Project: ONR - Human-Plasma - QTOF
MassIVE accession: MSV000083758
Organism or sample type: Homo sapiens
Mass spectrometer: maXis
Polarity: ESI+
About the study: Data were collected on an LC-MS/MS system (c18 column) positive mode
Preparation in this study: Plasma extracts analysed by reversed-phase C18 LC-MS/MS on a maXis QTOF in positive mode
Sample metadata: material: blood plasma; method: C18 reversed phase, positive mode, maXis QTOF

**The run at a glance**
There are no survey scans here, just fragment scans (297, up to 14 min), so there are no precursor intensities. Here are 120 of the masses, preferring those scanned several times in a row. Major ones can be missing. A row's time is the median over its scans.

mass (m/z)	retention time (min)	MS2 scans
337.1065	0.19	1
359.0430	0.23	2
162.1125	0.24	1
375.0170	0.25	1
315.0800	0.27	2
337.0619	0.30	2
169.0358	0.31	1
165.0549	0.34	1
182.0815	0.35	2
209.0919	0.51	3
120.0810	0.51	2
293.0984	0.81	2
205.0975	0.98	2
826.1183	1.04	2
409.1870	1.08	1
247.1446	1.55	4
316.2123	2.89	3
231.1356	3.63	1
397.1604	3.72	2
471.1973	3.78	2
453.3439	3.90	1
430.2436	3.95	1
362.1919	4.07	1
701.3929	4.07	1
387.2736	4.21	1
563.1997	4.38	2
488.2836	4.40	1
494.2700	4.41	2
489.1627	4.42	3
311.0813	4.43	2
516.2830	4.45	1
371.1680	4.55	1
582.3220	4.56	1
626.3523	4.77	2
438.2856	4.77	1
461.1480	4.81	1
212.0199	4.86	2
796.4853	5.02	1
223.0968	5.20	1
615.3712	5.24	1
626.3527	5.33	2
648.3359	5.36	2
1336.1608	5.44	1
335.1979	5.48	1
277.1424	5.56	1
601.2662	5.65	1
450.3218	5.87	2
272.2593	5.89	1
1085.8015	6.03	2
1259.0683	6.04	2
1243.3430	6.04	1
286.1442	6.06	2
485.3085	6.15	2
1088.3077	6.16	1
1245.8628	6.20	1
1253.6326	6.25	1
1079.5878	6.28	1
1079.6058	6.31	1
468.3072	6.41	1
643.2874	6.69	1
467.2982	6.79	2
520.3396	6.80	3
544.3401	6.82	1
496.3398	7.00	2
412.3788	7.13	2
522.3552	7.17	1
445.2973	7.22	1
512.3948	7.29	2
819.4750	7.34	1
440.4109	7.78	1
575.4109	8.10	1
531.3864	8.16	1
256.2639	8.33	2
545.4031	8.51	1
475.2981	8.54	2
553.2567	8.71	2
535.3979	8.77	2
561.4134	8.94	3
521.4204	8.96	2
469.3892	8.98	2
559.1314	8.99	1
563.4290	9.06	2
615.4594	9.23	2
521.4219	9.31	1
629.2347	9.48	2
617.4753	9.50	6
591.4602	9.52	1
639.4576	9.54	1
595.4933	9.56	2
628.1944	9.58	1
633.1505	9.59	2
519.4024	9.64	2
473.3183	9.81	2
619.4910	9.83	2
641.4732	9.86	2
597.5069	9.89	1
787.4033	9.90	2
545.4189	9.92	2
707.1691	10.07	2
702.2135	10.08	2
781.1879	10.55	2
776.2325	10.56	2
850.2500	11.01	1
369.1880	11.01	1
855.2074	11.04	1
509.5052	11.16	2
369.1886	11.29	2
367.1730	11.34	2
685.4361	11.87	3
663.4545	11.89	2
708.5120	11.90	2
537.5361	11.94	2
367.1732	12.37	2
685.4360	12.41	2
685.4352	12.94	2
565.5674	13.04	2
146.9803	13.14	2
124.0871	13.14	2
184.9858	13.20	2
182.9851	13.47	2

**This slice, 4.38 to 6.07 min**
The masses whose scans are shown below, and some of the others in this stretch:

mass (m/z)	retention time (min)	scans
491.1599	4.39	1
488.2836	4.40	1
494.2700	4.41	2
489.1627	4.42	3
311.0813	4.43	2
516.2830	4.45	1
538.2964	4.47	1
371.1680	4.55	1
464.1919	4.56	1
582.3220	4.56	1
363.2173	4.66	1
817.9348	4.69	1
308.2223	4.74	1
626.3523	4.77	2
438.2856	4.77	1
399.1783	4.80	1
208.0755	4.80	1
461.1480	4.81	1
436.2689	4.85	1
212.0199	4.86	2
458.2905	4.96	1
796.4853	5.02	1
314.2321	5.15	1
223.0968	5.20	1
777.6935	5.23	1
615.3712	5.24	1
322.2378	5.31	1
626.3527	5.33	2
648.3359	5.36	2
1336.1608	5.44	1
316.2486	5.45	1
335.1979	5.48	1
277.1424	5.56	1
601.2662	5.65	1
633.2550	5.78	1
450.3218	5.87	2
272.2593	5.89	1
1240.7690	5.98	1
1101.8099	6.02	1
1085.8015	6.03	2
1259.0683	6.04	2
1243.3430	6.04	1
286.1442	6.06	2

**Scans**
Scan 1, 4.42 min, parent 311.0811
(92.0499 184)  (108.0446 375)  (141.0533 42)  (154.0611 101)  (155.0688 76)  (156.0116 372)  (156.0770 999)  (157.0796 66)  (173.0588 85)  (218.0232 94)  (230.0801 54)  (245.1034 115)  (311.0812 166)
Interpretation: Likely Sulfadimethoxine, COc1cc(NS(=O)(=O)c2ccc(N)cc2)nc(OC)n1 (C12H14N4O4S, [M+H]+). Estimated probability 0.79. Class: Benzene and substituted derivatives.
Peak assignments:
m/z 311.0812 C12H15N4O4S+ precursor
m/z 245.1034 C12H13N4O2+ (loss of H2O2S)
m/z 218.0232 C6H8N3O4S+ (*S(=O)(=O)Nc1cc(OC)nc(OC)n1)
m/z 156.0770 C6H10N3O2+ (*Nc1cc(OC)nc(OC)n1)
m/z 156.0116 C6H6NO2S+ (*S(=O)(=O)c1ccc(N)cc1)
m/z 154.0611 C6H8N3O2+ (*Nc1cc(OC)nc(OC)n1)
m/z 108.0446 C6H6NO+
m/z 92.0499 C6H6N+ (*c1ccc(N)cc1)
Structure candidates for C12H14N4O4S [M+H]+, most likely first:
Sulfadimethoxine, COc1cc(NS(=O)(=O)c2ccc(N)cc2)nc(OC)n1: 79%
sulphamoprine, COc1cc(OC)nc(NS(=O)(=O)c2ccc(N)cc2)n1: 9%
Sulfadoxine, COc1ncnc(NS(=O)(=O)c2ccc(N)cc2)c1OC: 5%
something else: 7%

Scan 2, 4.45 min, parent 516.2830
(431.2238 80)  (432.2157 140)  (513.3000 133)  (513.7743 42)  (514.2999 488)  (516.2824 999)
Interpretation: Tentative composition C22H46NO10S+. A better scan would help confirm this.

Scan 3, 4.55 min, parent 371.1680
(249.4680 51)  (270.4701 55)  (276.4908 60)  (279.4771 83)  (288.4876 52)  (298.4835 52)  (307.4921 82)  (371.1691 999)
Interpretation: Tentative composition C16H28NaO8+. This ion alone may not settle the call.

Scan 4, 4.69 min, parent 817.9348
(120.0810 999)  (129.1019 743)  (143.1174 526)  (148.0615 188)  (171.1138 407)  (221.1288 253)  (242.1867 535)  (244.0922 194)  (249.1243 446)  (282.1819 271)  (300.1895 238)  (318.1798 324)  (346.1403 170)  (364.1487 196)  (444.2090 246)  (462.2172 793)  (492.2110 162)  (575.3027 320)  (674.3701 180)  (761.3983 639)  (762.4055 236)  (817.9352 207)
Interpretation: Low-mass fragments fit 120.0810 C8H10N+.

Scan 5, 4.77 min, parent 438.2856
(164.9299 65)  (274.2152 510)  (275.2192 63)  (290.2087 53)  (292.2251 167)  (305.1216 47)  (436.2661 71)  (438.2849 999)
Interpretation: Tentative composition C24H40NO6+. Estimated probability 0.57.

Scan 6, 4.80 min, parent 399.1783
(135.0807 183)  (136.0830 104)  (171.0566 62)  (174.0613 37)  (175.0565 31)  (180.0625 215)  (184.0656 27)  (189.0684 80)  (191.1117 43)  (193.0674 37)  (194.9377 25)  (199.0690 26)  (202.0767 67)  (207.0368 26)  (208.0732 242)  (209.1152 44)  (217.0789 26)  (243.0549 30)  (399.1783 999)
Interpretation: Likely Bisphenol A bis(2,3-dihydroxypropyl) ether, CC(C)(c1ccc(OCC(O)CO)cc1)c1ccc(OCC(O)CO)cc1 (C21H28O6, [M+Na]+). Estimated probability 0.78. Class: Benzene and substituted derivatives.
Peak assignments:
m/z 399.1783 C21H28NaO6+ precursor
m/z 209.1152 C10H18NaO3+ (loss of C11H10O3)
m/z 208.0732 C11H12O4+•
m/z 135.0807 C9H11O+
Structure candidates for C21H28O6 [M+Na]+, most likely first:
Bisphenol A bis(2,3-dihydroxypropyl) ether, CC(C)(c1ccc(OCC(O)CO)cc1)c1ccc(OCC(O)CO)cc1: 78%
something else: 22%

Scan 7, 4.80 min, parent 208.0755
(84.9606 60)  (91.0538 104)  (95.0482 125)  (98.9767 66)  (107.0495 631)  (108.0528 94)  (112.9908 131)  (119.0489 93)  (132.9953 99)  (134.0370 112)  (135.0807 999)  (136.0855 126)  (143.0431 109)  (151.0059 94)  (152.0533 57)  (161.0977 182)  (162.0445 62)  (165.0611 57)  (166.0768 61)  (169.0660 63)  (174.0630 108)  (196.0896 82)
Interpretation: Low-mass fragments fit 107.0495 C7H7O+.

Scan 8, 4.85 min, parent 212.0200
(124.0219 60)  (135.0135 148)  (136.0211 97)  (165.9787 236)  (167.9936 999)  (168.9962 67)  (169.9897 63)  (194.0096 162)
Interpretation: Likely 2-(1,3-benzothiazol-2-ylsulfanyl)ethanol, OCCSc1nc2ccccc2s1 (C9H9NOS2, [M+H]+). Estimated probability 0.73. Class: Benzothiazoles.
Peak assignments:
m/z 194.0096 C9H8NS2+ (loss of H2O)
m/z 167.9936 C7H6NS2+ (loss of C2H4O)
m/z 165.9787 C7H4NS2+ (loss of C2H6O)
m/z 136.0211 C7H6NS+ (*c1nc2ccccc2s1)
m/z 135.0135 C7H5NS+•
m/z 124.0219 C6H6NS+ (loss of C3H4OS)
Structure candidates for C9H9NOS2 [M+H]+, most likely first:
2-(1,3-benzothiazol-2-ylsulfanyl)ethanol, OCCSc1nc2ccccc2s1: 73%
1-(1,3-benzothiazol-2-ylsulfanyl)ethanol, CC(O)Sc1nc2ccccc2s1: 3%
2-(2,1-benzothiazol-3-ylsulfanyl)ethanol, OCCSc1snc2ccccc12: 3%
something else: 21%

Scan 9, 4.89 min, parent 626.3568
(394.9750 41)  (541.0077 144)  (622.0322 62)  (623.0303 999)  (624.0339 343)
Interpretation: Ion formula C32H52NO11+; adduct and structure open. Much of the strong signal is not assigned to this ion.

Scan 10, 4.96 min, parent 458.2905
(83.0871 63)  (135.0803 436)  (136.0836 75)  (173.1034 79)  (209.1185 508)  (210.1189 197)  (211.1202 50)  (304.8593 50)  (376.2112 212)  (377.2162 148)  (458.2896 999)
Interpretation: Tentative composition C27H40NO5+. Estimated probability 0.77.
Peak assignments:
m/z 458.2896 C27H40NO5+ precursor
m/z 376.2112 C21H30NO5+ (loss of C6H10)
m/z 209.1185 C12H17O3+
m/z 135.0803 C9H11O+

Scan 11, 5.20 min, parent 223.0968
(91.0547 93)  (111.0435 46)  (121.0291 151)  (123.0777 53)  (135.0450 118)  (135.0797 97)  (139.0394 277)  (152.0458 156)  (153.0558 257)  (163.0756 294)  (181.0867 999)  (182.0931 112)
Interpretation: Ion formula C12H15O4+; adduct and structure open. Estimated probability 1.00. Class: Fatty Acyls.
Peak assignments:
m/z 181.0867 C10H13O3+ (loss of C2H2O)
m/z 163.0756 C10H11O2+ (loss of C2H4O2)
m/z 153.0558 C8H9O3+ (loss of C4H6O)
m/z 139.0394 C7H7O3+ (loss of C5H8O)
m/z 135.0797 C9H11O+ (loss of C3H4O3)
m/z 135.0450 C8H7O2+ (loss of C4H8O2)
m/z 121.0291 C7H5O2+ (loss of C5H10O2)
m/z 111.0435 C6H7O2+ (loss of C6H8O2)
m/z 91.0547 C7H7+ (loss of C5H8O4)

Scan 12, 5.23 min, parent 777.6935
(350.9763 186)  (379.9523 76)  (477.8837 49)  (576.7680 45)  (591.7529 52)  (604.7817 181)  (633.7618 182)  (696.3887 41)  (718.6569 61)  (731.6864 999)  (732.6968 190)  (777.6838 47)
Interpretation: Ion formula C47H94NaO6+; adduct and structure open.

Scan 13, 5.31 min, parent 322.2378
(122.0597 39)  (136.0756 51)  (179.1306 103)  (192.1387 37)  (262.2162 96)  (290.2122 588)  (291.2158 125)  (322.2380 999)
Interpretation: [M+H]+ of C19H31NO3; a weak lead is methyl 12-(5-hydroxy-6-methyl-2-pyridinyl)dodecanoate, COC(=O)CCCCCCCCCCCc1ccc(O)c(C)n1 or something close to it. Estimated probability 0.50.
Peak assignments:
m/z 322.2380 C19H32NO3+ precursor
m/z 290.2122 C18H28NO2+ (loss of CH4O)
m/z 262.2162 C17H28NO+ (loss of C2H4O2)
m/z 192.1387 C12H18NO+ (loss of C7H14O2)
m/z 179.1306 C11H17NO+•
m/z 136.0756 C8H10NO+ (loss of C11H22O2)
m/z 122.0597 C7H8NO+
Structure candidates for C19H31NO3 [M+H]+, most likely first:
methyl 12-(5-hydroxy-6-methyl-2-pyridinyl)dodecanoate, COC(=O)CCCCCCCCCCCc1ccc(O)c(C)n1: 27%
something else: 73%

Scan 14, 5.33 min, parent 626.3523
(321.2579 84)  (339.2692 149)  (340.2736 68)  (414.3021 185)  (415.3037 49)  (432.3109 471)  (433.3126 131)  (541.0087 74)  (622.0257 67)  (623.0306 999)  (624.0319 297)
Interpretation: Ion C32H52NO11+, likely [M+H]+ of C32H51NO11; structure open. Much of the strong signal is not assigned to this ion.

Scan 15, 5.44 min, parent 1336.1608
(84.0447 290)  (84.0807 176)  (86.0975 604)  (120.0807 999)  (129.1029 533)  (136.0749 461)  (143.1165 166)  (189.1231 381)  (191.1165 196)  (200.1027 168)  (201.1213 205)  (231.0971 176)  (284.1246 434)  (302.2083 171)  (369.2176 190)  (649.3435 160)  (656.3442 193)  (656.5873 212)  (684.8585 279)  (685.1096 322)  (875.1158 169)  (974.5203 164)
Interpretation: Low-mass fragments fit 129.1029 C6H13N2O+, 120.0807 C8H10N+, 84.0807 C5H10N+, 84.0447 C4H6NO+.

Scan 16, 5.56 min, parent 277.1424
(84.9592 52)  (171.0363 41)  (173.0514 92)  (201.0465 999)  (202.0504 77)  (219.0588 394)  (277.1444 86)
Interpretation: Tentative composition C14H22NaO4+. This ion alone may not settle the call. Much of the strong signal is not assigned to this ion.

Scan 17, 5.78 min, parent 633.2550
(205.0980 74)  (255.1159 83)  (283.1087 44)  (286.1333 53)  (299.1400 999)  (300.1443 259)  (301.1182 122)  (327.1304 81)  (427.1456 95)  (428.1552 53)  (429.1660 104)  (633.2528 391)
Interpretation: Tentative composition C33H37N4O9+. Estimated probability 0.66.
Peak assignments:
m/z 633.2528 C33H37N4O9+ precursor
m/z 429.1660 C22H25N2O7+
m/z 427.1456 C17H23N4O9+
m/z 327.1304 C13H19N4O6+
m/z 301.1182 C16H17N2O4+
m/z 299.1400 C17H19N2O3+
m/z 286.1333 C19H16N3+
m/z 283.1087 C16H15N2O3+
m/z 205.0980 C11H13N2O2+

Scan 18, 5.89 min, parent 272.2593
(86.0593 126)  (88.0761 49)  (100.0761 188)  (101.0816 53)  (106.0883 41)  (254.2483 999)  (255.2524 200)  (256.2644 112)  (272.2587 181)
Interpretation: Ion C16H34NO2+, likely [M+H]+ of C16H33NO2; structure open. Estimated probability 0.80.
Peak assignments:
m/z 272.2587 C16H34NO2+ precursor
m/z 254.2483 C16H32NO+ (loss of H2O)
m/z 100.0761 C5H10NO+ (loss of C11H24O)
m/z 88.0761 C4H10NO+ (loss of C12H24O)
m/z 86.0593 C4H8NO+ (loss of C12H26O)
Structure candidates for C16H33NO2 [M+H]+, most likely first:
CCCCCCCCCCCCN1CCOC(O)C1 (in silico): 11%
something else: 89%

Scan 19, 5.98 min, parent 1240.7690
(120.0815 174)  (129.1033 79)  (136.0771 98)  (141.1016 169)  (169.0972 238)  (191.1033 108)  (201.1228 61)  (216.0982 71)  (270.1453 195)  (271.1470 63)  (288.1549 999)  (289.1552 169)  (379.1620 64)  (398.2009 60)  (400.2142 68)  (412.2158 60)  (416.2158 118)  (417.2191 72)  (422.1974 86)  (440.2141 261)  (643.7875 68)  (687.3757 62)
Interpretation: Low-mass fragments fit 169.0972 C8H13N2O2+, 120.0815 C8H10N+.

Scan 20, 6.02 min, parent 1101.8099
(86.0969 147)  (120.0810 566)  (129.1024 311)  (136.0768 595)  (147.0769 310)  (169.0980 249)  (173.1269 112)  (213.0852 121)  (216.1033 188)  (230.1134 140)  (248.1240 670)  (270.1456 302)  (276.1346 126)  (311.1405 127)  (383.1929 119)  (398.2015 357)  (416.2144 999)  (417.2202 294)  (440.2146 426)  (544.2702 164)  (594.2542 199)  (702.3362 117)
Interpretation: Low-mass fragments fit 169.0980 C8H13N2O2+, 147.0769 C5H11N2O3+, 129.1024 C6H13N2O+, 120.0810 C8H10N+, 86.0969 C5H12N+.

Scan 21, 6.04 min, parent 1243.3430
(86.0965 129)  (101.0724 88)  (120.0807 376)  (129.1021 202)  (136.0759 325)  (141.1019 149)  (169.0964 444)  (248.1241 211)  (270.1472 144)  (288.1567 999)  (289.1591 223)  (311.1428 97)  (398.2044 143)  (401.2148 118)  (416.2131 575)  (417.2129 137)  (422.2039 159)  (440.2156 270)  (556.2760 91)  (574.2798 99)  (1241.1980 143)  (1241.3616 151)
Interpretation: Low-mass fragments fit 136.0759 C8H10NO+, 129.1021 C6H13N2O+, 120.0807 C8H10N+, 86.0965 C5H12N+.

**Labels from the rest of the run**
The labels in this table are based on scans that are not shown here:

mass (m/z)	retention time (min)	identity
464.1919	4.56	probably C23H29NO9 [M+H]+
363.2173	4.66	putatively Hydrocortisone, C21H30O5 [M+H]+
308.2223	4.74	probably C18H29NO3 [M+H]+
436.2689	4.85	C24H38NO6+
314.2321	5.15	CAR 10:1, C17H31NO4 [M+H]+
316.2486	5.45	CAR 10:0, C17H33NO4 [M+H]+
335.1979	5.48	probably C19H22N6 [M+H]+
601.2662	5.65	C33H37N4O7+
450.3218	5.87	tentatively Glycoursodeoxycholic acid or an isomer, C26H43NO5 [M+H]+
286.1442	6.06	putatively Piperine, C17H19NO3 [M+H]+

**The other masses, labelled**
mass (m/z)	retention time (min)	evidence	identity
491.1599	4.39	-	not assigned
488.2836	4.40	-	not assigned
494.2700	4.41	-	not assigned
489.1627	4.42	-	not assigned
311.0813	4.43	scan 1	likely Sulfadimethoxine, C12H14N4O4S [M+H]+, often an added standard
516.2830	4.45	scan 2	tentatively C22H46NO10S+
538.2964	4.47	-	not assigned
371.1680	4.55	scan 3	tentatively C16H28NaO8+
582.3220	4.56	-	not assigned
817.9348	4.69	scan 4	not assigned
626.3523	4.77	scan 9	probably C32H52NO11+ (the spectrum may be mixed)
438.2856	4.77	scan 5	tentatively C24H40NO6+
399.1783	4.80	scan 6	likely Bisphenol A bis(2,3-dihydroxypropyl) ether, C21H28O6 [M+Na]+, usually a lab contaminant
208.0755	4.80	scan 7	not assigned
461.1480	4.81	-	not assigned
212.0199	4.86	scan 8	likely 2-(1,3-benzothiazol-2-ylsulfanyl)ethanol, C9H9NOS2 [M+H]+, usually a lab contaminant
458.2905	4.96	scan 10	tentatively C27H40NO5+
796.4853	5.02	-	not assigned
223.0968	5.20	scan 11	C12H15O4+
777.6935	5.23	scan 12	probably C47H94NaO6+
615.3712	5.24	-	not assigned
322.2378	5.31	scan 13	tentatively methyl 12-(5-hydroxy-6-methyl-2-pyridinyl)dodecanoate or an isomer, C19H31NO3 [M+H]+
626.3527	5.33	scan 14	probably C32H51NO11 [M+H]+ (the spectrum may be mixed)
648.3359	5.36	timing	probably [M+Na]+ of the molecule that gives 626.3527 (C32H51NO11)
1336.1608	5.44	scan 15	not assigned
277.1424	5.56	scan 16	tentatively C14H22NaO4+ (the spectrum may be mixed)
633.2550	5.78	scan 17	tentatively C33H37N4O9+
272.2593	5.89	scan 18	probably C16H33NO2 [M+H]+
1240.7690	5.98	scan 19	not assigned
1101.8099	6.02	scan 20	not assigned
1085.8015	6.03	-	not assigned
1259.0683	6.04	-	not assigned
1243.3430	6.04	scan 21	not assigned

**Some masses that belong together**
- At 5.33 min, 2 masses probably come from one molecule, C32H51NO11: 626.3527 [M+H]+ and 648.3359 [M+Na]+.